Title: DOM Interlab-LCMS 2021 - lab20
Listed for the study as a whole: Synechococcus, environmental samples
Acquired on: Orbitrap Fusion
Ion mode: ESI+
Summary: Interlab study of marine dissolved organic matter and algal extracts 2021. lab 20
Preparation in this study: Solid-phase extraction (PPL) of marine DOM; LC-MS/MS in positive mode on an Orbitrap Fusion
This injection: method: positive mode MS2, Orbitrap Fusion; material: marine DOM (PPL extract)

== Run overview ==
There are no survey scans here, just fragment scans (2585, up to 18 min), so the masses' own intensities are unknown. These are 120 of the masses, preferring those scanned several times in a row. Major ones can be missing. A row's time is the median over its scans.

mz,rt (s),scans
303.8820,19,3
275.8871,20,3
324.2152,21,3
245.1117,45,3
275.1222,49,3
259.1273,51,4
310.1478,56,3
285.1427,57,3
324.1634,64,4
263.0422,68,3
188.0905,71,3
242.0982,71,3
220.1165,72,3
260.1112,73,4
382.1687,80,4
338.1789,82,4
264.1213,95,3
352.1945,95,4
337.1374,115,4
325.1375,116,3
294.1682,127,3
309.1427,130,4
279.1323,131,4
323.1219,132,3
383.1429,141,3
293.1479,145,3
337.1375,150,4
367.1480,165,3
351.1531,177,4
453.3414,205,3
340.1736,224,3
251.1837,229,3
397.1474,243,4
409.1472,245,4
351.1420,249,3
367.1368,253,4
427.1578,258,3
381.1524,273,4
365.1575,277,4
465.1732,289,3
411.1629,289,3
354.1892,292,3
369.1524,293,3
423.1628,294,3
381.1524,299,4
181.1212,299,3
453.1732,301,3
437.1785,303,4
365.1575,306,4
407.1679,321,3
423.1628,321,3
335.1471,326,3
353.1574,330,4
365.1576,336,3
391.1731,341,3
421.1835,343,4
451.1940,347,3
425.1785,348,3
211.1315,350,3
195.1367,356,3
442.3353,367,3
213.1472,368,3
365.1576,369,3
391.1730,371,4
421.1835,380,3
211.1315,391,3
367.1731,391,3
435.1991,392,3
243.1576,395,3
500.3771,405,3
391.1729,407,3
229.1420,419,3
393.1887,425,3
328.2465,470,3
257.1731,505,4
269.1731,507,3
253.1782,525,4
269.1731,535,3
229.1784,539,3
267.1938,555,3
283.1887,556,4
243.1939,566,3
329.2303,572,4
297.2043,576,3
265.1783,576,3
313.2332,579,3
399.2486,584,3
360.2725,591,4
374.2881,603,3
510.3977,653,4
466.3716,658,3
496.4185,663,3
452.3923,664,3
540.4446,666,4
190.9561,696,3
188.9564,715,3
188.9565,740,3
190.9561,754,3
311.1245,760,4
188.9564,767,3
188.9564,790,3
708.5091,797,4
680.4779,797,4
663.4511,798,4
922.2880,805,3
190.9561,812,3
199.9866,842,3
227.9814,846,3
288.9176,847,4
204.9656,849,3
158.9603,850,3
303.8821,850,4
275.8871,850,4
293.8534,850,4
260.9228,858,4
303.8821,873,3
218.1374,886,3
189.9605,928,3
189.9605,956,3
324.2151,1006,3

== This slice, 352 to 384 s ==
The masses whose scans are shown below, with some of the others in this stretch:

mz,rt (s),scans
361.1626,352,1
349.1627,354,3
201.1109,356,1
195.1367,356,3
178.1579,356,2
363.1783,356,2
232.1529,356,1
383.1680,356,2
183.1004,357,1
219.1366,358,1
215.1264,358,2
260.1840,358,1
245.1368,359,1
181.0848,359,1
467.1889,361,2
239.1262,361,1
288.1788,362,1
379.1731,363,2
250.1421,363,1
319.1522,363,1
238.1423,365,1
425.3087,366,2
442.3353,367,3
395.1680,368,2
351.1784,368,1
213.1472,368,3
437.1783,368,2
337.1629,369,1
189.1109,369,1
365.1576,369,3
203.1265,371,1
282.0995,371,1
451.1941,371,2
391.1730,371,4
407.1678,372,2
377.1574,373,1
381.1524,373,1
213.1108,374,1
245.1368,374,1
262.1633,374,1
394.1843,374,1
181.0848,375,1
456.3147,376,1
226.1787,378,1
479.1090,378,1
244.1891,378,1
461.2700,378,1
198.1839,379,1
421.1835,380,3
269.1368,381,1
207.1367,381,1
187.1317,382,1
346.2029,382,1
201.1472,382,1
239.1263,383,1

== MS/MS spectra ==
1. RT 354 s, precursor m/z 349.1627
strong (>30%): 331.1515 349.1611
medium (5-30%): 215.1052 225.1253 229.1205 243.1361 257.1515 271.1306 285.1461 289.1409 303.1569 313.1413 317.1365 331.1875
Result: Ion formula C19H25O6+; adduct and structure open.
Peak formulas, by exact mass: 215.1052: C14H15O2+ | 225.1253: C16H17O+ | 229.1205: C15H17O2+ | 243.1361: C16H19O2+ | 257.1515: C17H21O2+ (C2H4O4 lost) | 271.1306: C17H19O3+ (C2H6O3 lost) | 285.1461: C18H21O3+ (CH2O2 + H2O lost) | 289.1409: C17H21O4+ (C2H4O2 lost) | 303.1569: C18H23O4+ (CH2O2 lost) | 313.1413: C19H21O4+ (2 H2O lost) | 317.1365: C18H21O5+ (CH4O lost) | 331.1515: C19H23O5+ (H2O lost) | 349.1611: C19H25O6+ (precursor)

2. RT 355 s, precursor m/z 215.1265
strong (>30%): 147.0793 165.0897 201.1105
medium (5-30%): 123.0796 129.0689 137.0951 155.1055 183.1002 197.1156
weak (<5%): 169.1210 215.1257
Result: Ion formula C11H19O4+; adduct and structure open.
Peak formulas, by exact mass: 123.0796: C8H11O+ (C3H8O3 lost) | 129.0689: C10H9+ | 137.0951: C9H13O+ (C2H6O3 lost) | 147.0793: C10H11O+ | 155.1055: C9H15O2+ (C2H4O2 lost) | 165.0897: C10H13O2+ | 183.1002: C10H15O3+ (CH4O lost) | 197.1156: C11H17O3+ (H2O lost) | 201.1105: C10H17O4+ (CH2 lost) | 215.1257: C11H19O4+ (precursor)

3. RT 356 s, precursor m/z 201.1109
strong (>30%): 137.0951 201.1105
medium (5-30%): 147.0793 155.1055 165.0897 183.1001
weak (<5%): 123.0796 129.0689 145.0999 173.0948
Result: Ion formula C10H17O4+; adduct and structure open.
Peak formulas, by exact mass: 123.0796: C8H11O+ (C2H6O3 lost) | 137.0951: C9H13O+ (CH2O2 + H2O lost) | 147.0793: C10H11O+ (3 H2O lost) | 155.1055: C9H15O2+ (CH2O2 lost) | 165.0897: C10H13O2+ (2 H2O lost) | 183.1001: C10H15O3+ (H2O lost) | 201.1105: C10H17O4+ (precursor)

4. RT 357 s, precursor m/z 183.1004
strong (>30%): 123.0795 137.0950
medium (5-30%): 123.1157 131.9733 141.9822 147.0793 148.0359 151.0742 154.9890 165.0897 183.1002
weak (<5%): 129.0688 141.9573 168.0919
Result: Ion formula C10H15O3+; adduct and structure open.
Peak formulas, by exact mass: 123.0795: C8H11O+ (C2H4O2 lost) | 129.0688: C10H9+ (3 H2O lost) | 137.0950: C9H13O+ (CH2O2 lost) | 147.0793: C10H11O+ (2 H2O lost) | 151.0742: C9H11O2+ (CH4O lost) | 165.0897: C10H13O2+ (H2O lost) | 183.1002: C10H15O3+ (precursor)

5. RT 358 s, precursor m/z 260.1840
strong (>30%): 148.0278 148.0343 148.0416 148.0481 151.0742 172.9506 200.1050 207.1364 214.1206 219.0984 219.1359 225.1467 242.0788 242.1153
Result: Best ion formula, uncertain: C13H26NO4+.

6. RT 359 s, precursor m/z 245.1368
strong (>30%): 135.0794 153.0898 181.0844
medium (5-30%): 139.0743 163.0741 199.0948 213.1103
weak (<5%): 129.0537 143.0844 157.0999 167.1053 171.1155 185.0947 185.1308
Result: Likely formula C12H20O5 ([M+H]+, ion C12H21O5+).
Peak formulas, by exact mass: 135.0794: C9H11O+ | 139.0743: C8H11O2+ | 153.0898: C9H13O2+ (C3H8O3 lost) | 163.0741: C10H11O2+ | 167.1053: C10H15O2+ (C2H6O3 lost) | 181.0844: C10H13O3+ | 199.0948: C10H15O4+ (C2H6O lost) | 213.1103: C11H17O4+ (CH4O lost)

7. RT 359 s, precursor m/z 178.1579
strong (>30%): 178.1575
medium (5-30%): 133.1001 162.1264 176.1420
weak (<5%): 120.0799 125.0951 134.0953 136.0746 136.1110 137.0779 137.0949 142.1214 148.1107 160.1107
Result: Likely formula C12H19N ([M+H]+, ion C12H20N+).
Possible structures for C12H19N [M+H]+ (probability): 0.31 2,6-Diisopropylaniline, CC(C)c1cccc(C(C)C)c1N | 0.69 something else
Peak formulas, by exact mass: 120.0799: C8H10N+ (C4H10 lost) | 133.1001: C10H13+ (C2H7N lost) | 134.0953: C9H12N+ (C3H8 lost) | 136.1110: C9H14N+ (C3H6 lost) | 148.1107: C10H14N+ (C2H6 lost) | 162.1264: C11H16N+ (CH4 lost) | 178.1575: C12H20N+ (precursor)

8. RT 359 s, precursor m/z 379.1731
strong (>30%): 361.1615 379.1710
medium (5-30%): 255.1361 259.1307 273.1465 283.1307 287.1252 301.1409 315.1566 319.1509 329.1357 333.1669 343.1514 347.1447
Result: Likely formula C20H26O7 ([M+H]+, ion C20H27O7+).
Peak formulas, by exact mass: 255.1361: C17H19O2+ | 259.1307: C16H19O3+ | 273.1465: C17H21O3+ | 283.1307: C18H19O3+ | 287.1252: C17H19O4+ (C3H8O3 lost) | 301.1409: C18H21O4+ (C2H6O3 lost) | 315.1566: C19H23O4+ (CH2O2 + H2O lost) | 319.1509: C18H23O5+ (C2H4O2 lost) | 329.1357: C19H21O5+ | 333.1669: C19H25O5+ (CH2O2 lost) | 343.1514: C20H23O5+ (2 H2O lost) | 361.1615: C20H25O6+ (H2O lost) | 379.1710: C20H27O7+ (precursor)

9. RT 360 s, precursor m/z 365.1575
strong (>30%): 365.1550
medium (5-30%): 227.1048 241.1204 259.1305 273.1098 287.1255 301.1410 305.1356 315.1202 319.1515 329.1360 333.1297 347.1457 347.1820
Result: Ion formula C19H25O7+; adduct and structure open.
Peak formulas, by exact mass: 227.1048: C15H15O2+ | 241.1204: C16H17O2+ | 259.1305: C16H19O3+ | 273.1098: C16H17O4+ (C3H8O3 lost) | 287.1255: C17H19O4+ (C2H6O3 lost) | 301.1410: C18H21O4+ (CH2O2 + H2O lost) | 305.1356: C17H21O5+ (C2H4O2 lost) | 315.1202: C18H19O5+ | 319.1515: C18H23O5+ (CH2O2 lost) | 329.1360: C19H21O5+ (2 H2O lost) | 333.1297: C18H21O6+ (CH4O lost) | 347.1457: C19H23O6+ (H2O lost) | 365.1550: C19H25O7+ (precursor)

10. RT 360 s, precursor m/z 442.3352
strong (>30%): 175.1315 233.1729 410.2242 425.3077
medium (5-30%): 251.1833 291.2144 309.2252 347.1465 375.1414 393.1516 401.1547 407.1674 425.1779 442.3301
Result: Likely formula C21H44O8 ([M+NH4]+, ion C21H48NO8+). Likely class: Organooxygen compounds.
Peak formulas, by exact mass: 175.1315: C9H19O3+ | 233.1729: C12H25O4+ | 251.1833: C12H27O5+ | 309.2252: C15H33O6+ | 425.3077: C21H45O8+ (NH3 lost) | 442.3301: C21H48NO8+ (precursor)

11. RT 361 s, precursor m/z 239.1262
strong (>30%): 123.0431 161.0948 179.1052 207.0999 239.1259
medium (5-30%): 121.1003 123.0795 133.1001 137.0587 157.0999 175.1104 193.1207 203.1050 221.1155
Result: Ion formula C13H19O4+; adduct and structure open.
Peak formulas, by exact mass: 121.1003: C9H13+ | 123.0431: C7H7O2+ | 123.0795: C8H11O+ | 133.1001: C10H13+ | 137.0587: C8H9O2+ | 157.0999: C12H13+ | 161.0948: C11H13O+ (C2H6O3 lost) | 175.1104: C12H15O+ (CH2O2 + H2O lost) | 179.1052: C11H15O2+ (C2H4O2 lost) | 193.1207: C12H17O2+ (CH2O2 lost) | 203.1050: C13H15O2+ (2 H2O lost) | 207.0999: C12H15O3+ (CH4O lost) | 221.1155: C13H17O3+ (H2O lost) | 239.1259: C13H19O4+ (precursor)

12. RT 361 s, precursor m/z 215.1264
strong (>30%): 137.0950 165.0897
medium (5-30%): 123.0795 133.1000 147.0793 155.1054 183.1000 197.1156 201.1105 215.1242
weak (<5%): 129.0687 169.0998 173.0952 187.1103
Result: Likely formula C11H18O4 ([M+H]+, ion C11H19O4+).
Peak formulas, by exact mass: 123.0795: C8H11O+ (C3H8O3 lost) | 129.0687: C10H9+ | 133.1000: C10H13+ | 137.0950: C9H13O+ (C2H6O3 lost) | 147.0793: C10H11O+ | 155.1054: C9H15O2+ (C2H4O2 lost) | 165.0897: C10H13O2+ | 183.1000: C10H15O3+ (CH4O lost) | 197.1156: C11H17O3+ (H2O lost) | 201.1105: C10H17O4+ (CH2 lost) | 215.1242: C11H19O4+ (precursor)

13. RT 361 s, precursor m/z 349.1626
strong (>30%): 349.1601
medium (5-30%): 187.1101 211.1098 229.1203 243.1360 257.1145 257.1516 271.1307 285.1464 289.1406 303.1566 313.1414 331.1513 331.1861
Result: Ion formula C19H25O6+; adduct and structure open.
Peak formulas, by exact mass: 187.1101: C13H15O+ | 211.1098: C15H15O+ | 229.1203: C15H17O2+ | 243.1360: C16H19O2+ | 257.1145: C16H17O3+ (C3H8O3 lost) | 257.1516: C17H21O2+ (C2H4O4 lost) | 271.1307: C17H19O3+ (C2H6O3 lost) | 285.1464: C18H21O3+ (CH2O2 + H2O lost) | 289.1406: C17H21O4+ (C2H4O2 lost) | 303.1566: C18H23O4+ (CH2O2 lost) | 313.1414: C19H21O4+ (2 H2O lost) | 331.1513: C19H23O5+ (H2O lost) | 349.1601: C19H25O6+ (precursor)

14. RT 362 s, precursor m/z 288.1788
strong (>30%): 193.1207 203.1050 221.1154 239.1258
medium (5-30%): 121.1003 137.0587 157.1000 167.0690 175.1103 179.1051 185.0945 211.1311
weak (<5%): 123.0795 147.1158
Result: Ion formula C14H26NO5+; adduct and structure open.
Peak formulas, by exact mass: 121.1003: C9H13+ | 123.0795: C8H11O+ | 137.0587: C8H9O2+ | 147.1158: C11H15+ | 157.1000: C12H13+ | 175.1103: C12H15O+ | 179.1051: C11H15O2+ | 185.0945: C13H13O+ | 193.1207: C12H17O2+ | 203.1050: C13H15O2+ | 211.1311: C12H19O3+ (C2H7NO2 lost) | 221.1154: C13H17O3+ | 239.1258: C13H19O4+

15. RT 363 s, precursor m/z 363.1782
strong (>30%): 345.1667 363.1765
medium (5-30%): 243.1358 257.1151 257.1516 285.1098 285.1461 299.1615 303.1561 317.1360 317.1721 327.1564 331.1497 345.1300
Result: Ion formula C20H27O6+; adduct and structure open.
Peak formulas, by exact mass: 243.1358: C16H19O2+ | 257.1151: C16H17O3+ | 257.1516: C17H21O2+ | 285.1098: C17H17O4+ | 285.1461: C18H21O3+ (C2H6O3 lost) | 299.1615: C19H23O3+ (CH2O2 + H2O lost) | 303.1561: C18H23O4+ (C2H4O2 lost) | 317.1360: C18H21O5+ (C2H6O lost) | 317.1721: C19H25O4+ (CH2O2 lost) | 327.1564: C20H23O4+ (2 H2O lost) | 345.1667: C20H25O5+ (H2O lost) | 363.1765: C20H27O6+ (precursor)

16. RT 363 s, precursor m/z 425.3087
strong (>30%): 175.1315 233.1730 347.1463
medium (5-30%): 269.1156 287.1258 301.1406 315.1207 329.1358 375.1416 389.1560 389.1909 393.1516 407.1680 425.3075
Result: Elutes with scan 10, and together they fit one molecule, C21H44O8, as [M+NH4]+ there and [M+H]+ here. So this ion is probably C21H45O8+.

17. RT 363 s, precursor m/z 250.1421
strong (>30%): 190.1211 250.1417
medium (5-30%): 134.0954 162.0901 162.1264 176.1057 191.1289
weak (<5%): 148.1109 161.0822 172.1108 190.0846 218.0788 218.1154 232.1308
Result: Ion formula C14H20NO3+; adduct and structure open.
Peak formulas, by exact mass: 134.0954: C9H12N+ | 148.1109: C10H14N+ | 162.0901: C10H12NO+ (C4H8O2 lost) | 162.1264: C11H16N+ (C3H4O3 lost) | 172.1108: C12H14N+ (C2H6O3 lost) | 176.1057: C11H14NO+ (C3H6O2 lost) | 190.1211: C12H16NO+ (C2H4O2 lost) | 191.1289: C12H17NO+• | 218.1154: C13H16NO2+ (CH4O lost) | 232.1308: C14H18NO2+ (H2O lost) | 250.1417: C14H20NO3+ (precursor)

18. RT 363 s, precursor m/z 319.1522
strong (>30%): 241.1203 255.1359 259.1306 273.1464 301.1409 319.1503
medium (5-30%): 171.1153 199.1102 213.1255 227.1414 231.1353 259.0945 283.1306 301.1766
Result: Ion formula C18H23O5+; adduct and structure open.
Peak formulas, by exact mass: 171.1153: C13H15+ | 199.1102: C14H15O+ | 213.1255: C15H17O+ | 227.1414: C16H19O+ (C2H4O4 lost) | 231.1353: C15H19O2+ (C3H4O3 lost) | 241.1203: C16H17O2+ (C2H6O3 lost) | 255.1359: C17H19O2+ (CH2O2 + H2O lost) | 259.0945: C15H15O4+ (C3H8O lost) | 259.1306: C16H19O3+ (C2H4O2 lost) | 273.1464: C17H21O3+ (CH2O2 lost) | 283.1306: C18H19O3+ (2 H2O lost) | 301.1409: C18H21O4+ (H2O lost) | 319.1503: C18H23O5+ (precursor)

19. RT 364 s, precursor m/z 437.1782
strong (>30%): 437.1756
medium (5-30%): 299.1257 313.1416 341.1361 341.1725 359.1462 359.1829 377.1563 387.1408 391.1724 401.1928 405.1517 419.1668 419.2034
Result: Likely formula C22H28O9 ([M+H]+, ion C22H29O9+).
Peak formulas, by exact mass: 299.1257: C18H19O4+ | 313.1416: C19H21O4+ | 341.1361: C20H21O5+ | 341.1725: C21H25O4+ (CH4O5 lost) | 359.1462: C20H23O6+ (C2H6O3 lost) | 359.1829: C21H27O5+ (CH2O4 lost) | 377.1563: C20H25O7+ (C2H4O2 lost) | 387.1408: C21H23O7+ | 391.1724: C21H27O7+ (CH2O2 lost) | 405.1517: C21H25O8+ (CH4O lost) | 419.1668: C22H27O8+ (H2O lost) | 437.1756: C22H29O9+ (precursor)

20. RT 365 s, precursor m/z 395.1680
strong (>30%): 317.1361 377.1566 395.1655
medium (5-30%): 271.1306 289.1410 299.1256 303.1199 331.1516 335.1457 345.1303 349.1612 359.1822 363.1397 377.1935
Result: Likely formula C20H26O8 ([M+H]+, ion C20H27O8+).
Peak formulas, by exact mass: 271.1306: C17H19O3+ | 289.1410: C17H21O4+ | 299.1256: C18H19O4+ | 303.1199: C17H19O5+ (C3H8O3 lost) | 317.1361: C18H21O5+ (C2H6O3 lost) | 331.1516: C19H23O5+ (CH2O2 + H2O lost) | 335.1457: C18H23O6+ (C2H4O2 lost) | 345.1303: C19H21O6+ | 349.1612: C19H25O6+ (CH2O2 lost) | 377.1566: C20H25O7+ (H2O lost) | 395.1655: C20H27O8+ (precursor)

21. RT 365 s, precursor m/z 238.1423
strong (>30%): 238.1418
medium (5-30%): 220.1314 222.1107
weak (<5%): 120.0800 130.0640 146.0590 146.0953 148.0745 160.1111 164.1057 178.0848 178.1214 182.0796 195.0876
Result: Likely formula C13H19NO3 ([M+H]+, ion C13H20NO3+).
Peak formulas, by exact mass: 120.0800: C8H10N+ | 130.0640: C9H8N+ | 146.0953: C10H12N+ (C3H8O3 lost) | 148.0745: C9H10NO+ (C4H10O2 lost) | 160.1111: C11H14N+ (C2H6O3 lost) | 164.1057: C10H14NO+ (C3H6O2 lost) | 178.0848: C10H12NO2+ (C3H8O lost) | 178.1214: C11H16NO+ (C2H4O2 lost) | 182.0796: C9H12NO3+ (C4H8 lost) | 220.1314: C13H18NO2+ (H2O lost) | 222.1107: C12H16NO3+ (CH4 lost) | 238.1418: C13H20NO3+ (precursor)

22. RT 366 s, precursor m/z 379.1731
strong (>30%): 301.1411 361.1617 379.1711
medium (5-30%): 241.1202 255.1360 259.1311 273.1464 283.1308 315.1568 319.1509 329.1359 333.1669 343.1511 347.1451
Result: Ion formula C20H27O7+; adduct and structure open.
Peak formulas, by exact mass: 241.1202: C16H17O2+ | 255.1360: C17H19O2+ | 259.1311: C16H19O3+ | 273.1464: C17H21O3+ | 283.1308: C18H19O3+ | 301.1411: C18H21O4+ (C2H6O3 lost) | 315.1568: C19H23O4+ (CH2O2 + H2O lost) | 319.1509: C18H23O5+ (C2H4O2 lost) | 329.1359: C19H21O5+ | 333.1669: C19H25O5+ (CH2O2 lost) | 343.1511: C20H23O5+ (2 H2O lost) | 361.1617: C20H25O6+ (H2O lost) | 379.1711: C20H27O7+ (precursor)

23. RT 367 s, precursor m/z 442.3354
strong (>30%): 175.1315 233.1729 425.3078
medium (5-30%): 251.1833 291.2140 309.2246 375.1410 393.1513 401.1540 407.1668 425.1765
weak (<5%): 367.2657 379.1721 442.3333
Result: Likely formula C21H44O8 ([M+NH4]+, ion C21H48NO8+). Likely class: Organooxygen compounds.
Peak formulas, by exact mass: 175.1315: C9H19O3+ | 233.1729: C12H25O4+ | 251.1833: C12H27O5+ | 309.2246: C15H33O6+ | 367.2657: C18H39O7+ (C3H9NO lost) | 425.3078: C21H45O8+ (NH3 lost) | 442.3333: C21H48NO8+ (precursor)

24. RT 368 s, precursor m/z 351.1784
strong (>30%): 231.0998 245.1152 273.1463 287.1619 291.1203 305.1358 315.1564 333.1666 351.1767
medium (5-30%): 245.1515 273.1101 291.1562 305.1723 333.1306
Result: Likely formula C19H26O6 ([M+H]+, ion C19H27O6+).
Peak formulas, by exact mass: 231.0998: C14H15O3+ | 245.1152: C15H17O3+ | 245.1515: C16H21O2+ | 273.1101: C16H17O4+ | 273.1463: C17H21O3+ (C2H6O3 lost) | 287.1619: C18H23O3+ (CH2O2 + H2O lost) | 291.1203: C16H19O5+ (C3H8O lost) | 291.1562: C17H23O4+ (C2H4O2 lost) | 305.1358: C17H21O5+ (C2H6O lost) | 305.1723: C18H25O4+ (CH2O2 lost) | 315.1564: C19H23O4+ (2 H2O lost) | 333.1666: C19H25O5+ (H2O lost) | 351.1767: C19H27O6+ (precursor)

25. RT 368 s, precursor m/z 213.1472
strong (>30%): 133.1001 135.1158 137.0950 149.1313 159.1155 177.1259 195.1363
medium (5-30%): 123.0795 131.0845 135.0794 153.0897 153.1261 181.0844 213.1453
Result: Ion formula C12H21O3+; adduct and structure open.
Peak formulas, by exact mass: 123.0795: C8H11O+ (C4H10O2 lost) | 131.0845: C10H11+ | 133.1001: C10H13+ | 135.0794: C9H11O+ | 135.1158: C10H15+ (C2H6O3 lost) | 137.0950: C9H13O+ (C3H8O2 lost) | 149.1313: C11H17+ (CH2O2 + H2O lost) | 153.0897: C9H13O2+ (C3H8O lost) | 153.1261: C10H17O+ (C2H4O2 lost) | 159.1155: C12H15+ (3 H2O lost) | 177.1259: C12H17O+ (2 H2O lost) | 195.1363: C12H19O2+ (H2O lost) | 213.1453: C12H21O3+ (precursor)

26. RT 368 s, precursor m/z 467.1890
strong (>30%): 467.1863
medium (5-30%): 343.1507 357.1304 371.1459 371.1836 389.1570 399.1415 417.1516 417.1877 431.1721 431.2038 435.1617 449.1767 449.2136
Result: Likely formula C23H30O10 ([M+H]+, ion C23H31O10+).
Peak formulas, by exact mass: 343.1507: C20H23O5+ | 357.1304: C20H21O6+ | 371.1459: C21H23O6+ | 389.1570: C21H25O7+ (C2H6O3 lost) | 399.1415: C22H23O7+ | 417.1516: C22H25O8+ | 435.1617: C22H27O9+ (CH4O lost) | 449.1767: C23H29O9+ (H2O lost) | 467.1863: C23H31O10+ (precursor)

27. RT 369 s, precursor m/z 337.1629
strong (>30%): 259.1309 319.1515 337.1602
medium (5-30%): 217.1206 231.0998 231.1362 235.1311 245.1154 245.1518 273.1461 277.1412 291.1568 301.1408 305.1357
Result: Likely formula C18H24O6 ([M+H]+, ion C18H25O6+).
Peak formulas, by exact mass: 217.1206: C14H17O2+ | 231.0998: C14H15O3+ | 231.1362: C15H19O2+ | 235.1311: C14H19O3+ | 245.1154: C15H17O3+ (C3H8O3 lost) | 245.1518: C16H21O2+ (C2H4O4 lost) | 259.1309: C16H19O3+ (C2H6O3 lost) | 273.1461: C17H21O3+ (CH2O2 + H2O lost) | 277.1412: C16H21O4+ (C2H4O2 lost) | 291.1568: C17H23O4+ (CH2O2 lost) | 301.1408: C18H21O4+ (2 H2O lost) | 305.1357: C17H21O5+ (CH4O lost) | 319.1515: C18H23O5+ (H2O lost) | 337.1602: C18H25O6+ (precursor)

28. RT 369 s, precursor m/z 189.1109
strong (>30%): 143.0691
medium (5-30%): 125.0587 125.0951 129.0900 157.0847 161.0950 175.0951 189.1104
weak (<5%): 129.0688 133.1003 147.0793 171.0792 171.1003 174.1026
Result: Likely formula C9H16O4 ([M+H]+, ion C9H17O4+).
Peak formulas, by exact mass: 125.0587: C7H9O2+ | 125.0951: C8H13O+ (CH2O2 + H2O lost) | 129.0900: C7H13O2+ (C2H4O2 lost) | 143.0691: C7H11O3+ (C2H6O lost) | 157.0847: C8H13O3+ (CH4O lost) | 175.0951: C8H15O4+ (CH2 lost) | 189.1104: C9H17O4+ (precursor)

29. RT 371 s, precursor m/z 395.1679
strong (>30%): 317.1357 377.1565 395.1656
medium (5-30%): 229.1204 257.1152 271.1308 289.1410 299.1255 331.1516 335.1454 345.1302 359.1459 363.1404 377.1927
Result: Likely formula C20H26O8 ([M+H]+, ion C20H27O8+).
Peak formulas, by exact mass: 229.1204: C15H17O2+ | 257.1152: C16H17O3+ | 271.1308: C17H19O3+ | 289.1410: C17H21O4+ | 299.1255: C18H19O4+ | 317.1357: C18H21O5+ (C2H6O3 lost) | 331.1516: C19H23O5+ (CH2O2 + H2O lost) | 335.1454: C18H23O6+ (C2H4O2 lost) | 345.1302: C19H21O6+ | 359.1459: C20H23O6+ (2 H2O lost) | 363.1404: C19H23O7+ (CH4O lost) | 377.1565: C20H25O7+ (H2O lost) | 395.1656: C20H27O8+ (precursor)

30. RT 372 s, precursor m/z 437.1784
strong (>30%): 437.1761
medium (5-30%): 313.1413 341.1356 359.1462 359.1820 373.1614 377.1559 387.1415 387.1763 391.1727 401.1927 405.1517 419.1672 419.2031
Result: Likely formula C22H28O9 ([M+H]+, ion C22H29O9+).
Peak formulas, by exact mass: 313.1413: C19H21O4+ | 341.1356: C20H21O5+ | 359.1462: C20H23O6+ (C2H6O3 lost) | 359.1820: C21H27O5+ (CH2O4 lost) | 373.1614: C21H25O6+ (CH2O2 + H2O lost) | 377.1559: C20H25O7+ (C2H4O2 lost) | 387.1415: C21H23O7+ | 391.1727: C21H27O7+ (CH2O2 lost) | 405.1517: C21H25O8+ (CH4O lost) | 419.1672: C22H27O8+ (H2O lost) | 437.1761: C22H29O9+ (precursor)

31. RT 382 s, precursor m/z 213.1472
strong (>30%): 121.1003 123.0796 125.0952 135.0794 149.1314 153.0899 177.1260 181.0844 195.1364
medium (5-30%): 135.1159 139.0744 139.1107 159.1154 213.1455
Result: Ion formula C12H21O3+; adduct and structure open.
Peak formulas, by exact mass: 121.1003: C9H13+ (C3H8O3 lost) | 123.0796: C8H11O+ (C4H10O2 lost) | 125.0952: C8H13O+ (C4H8O2 lost) | 135.0794: C9H11O+ | 135.1159: C10H15+ (C2H6O3 lost) | 139.0744: C8H11O2+ (C4H10O lost) | 139.1107: C9H15O+ (C3H6O2 lost) | 149.1314: C11H17+ (CH2O2 + H2O lost) | 153.0899: C9H13O2+ (C3H8O lost) | 159.1154: C12H15+ (3 H2O lost) | 177.1260: C12H17O+ (2 H2O lost) | 195.1364: C12H19O2+ (H2O lost) | 213.1455: C12H21O3+ (precursor)

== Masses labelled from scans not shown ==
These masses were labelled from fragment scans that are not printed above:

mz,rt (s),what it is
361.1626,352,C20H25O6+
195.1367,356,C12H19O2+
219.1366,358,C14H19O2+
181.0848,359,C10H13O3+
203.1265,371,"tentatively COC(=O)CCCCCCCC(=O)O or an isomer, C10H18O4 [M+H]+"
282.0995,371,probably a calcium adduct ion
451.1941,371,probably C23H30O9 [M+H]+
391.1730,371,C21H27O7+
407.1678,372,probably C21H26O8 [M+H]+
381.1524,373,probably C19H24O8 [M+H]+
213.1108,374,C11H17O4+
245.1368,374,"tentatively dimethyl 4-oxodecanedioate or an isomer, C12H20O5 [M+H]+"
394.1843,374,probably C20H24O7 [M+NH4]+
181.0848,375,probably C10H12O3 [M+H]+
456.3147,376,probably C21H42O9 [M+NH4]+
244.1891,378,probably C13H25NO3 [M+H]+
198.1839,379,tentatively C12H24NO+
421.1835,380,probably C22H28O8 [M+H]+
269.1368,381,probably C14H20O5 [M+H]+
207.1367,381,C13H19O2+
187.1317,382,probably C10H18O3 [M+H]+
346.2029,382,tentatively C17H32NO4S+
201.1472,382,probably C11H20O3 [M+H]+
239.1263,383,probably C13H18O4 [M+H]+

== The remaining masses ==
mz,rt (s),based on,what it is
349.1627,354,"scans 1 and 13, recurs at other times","C19H25O6+ (perhaps background, or a peak's tail)"
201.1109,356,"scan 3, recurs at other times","C10H17O4+ (perhaps background, or a peak's tail)"
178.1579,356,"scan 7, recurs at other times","probably C12H19N [M+H]+ (perhaps background, or a peak's tail)"
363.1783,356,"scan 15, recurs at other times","C20H27O6+ (perhaps background, or a peak's tail)"
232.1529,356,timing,probably [M+NH4]+ of the molecule that gives 215.1264 (C11H18O4)
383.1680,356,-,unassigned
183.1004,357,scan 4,C10H15O3+
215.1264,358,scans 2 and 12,probably C11H18O4 [M+H]+
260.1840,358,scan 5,tentatively C13H26NO4+
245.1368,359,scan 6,probably C12H20O5 [M+H]+
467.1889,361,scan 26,probably C23H30O10 [M+H]+
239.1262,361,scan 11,C13H19O4+
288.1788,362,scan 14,C14H26NO5+
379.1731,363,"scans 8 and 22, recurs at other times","probably C20H26O7 [M+H]+ (perhaps background, or a peak's tail)"
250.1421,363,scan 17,C14H20NO3+
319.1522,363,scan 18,C18H23O5+
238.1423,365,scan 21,probably C13H19NO3 [M+H]+
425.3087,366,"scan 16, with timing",probably [M+H]+ of the molecule that gives 442.3353 (C21H44O8)
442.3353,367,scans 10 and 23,probably C21H44O8 [M+NH4]+
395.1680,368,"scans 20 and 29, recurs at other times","probably C20H26O8 [M+H]+ (perhaps background, or a peak's tail)"
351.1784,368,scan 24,probably C19H26O6 [M+H]+
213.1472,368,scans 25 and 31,C12H21O3+
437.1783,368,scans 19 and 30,probably C22H28O9 [M+H]+
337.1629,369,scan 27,probably C18H24O6 [M+H]+
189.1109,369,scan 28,probably C9H16O4 [M+H]+
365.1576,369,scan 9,C19H25O7+
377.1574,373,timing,probably [M+H]+ of the molecule that gives 394.1843 (C20H24O7)
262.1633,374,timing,probably [M+NH4]+ of the molecule that gives 245.1368 (tentatively dimethyl 4-oxodecanedioate or an isomer)
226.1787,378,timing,probably [M+H-H2O]+ of the molecule that gives 244.1891 (C13H25NO3)
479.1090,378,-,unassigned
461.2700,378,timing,probably [M+Na]+ of the molecule that gives 456.3147 (C21H42O9)

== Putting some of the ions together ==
- At 358 s, 2 masses probably come from one molecule, C11H18O4: 215.1264 [M+H]+ and 232.1529 [M+NH4]+.
- At 367 s, 2 masses probably come from one molecule, C21H44O8: 442.3353 [M+NH4]+ and 425.3087 [M+H]+.
- At 374 s, 2 masses probably come from one molecule, tentatively dimethyl 4-oxodecanedioate or an isomer (C12H20O5): 245.1368 [M+H]+ and 262.1633 [M+NH4]+.
- At 374 s, 2 masses probably come from one molecule, C20H24O7: 394.1843 [M+NH4]+ and 377.1574 [M+H]+.
- At 376 s, 2 masses probably come from one molecule, C21H42O9: 456.3147 [M+NH4]+ and 461.2700 [M+Na]+.
- At 378 s, 2 masses probably come from one molecule, C13H25NO3: 244.1891 [M+H]+ and 226.1787 [M+H-H2O]+.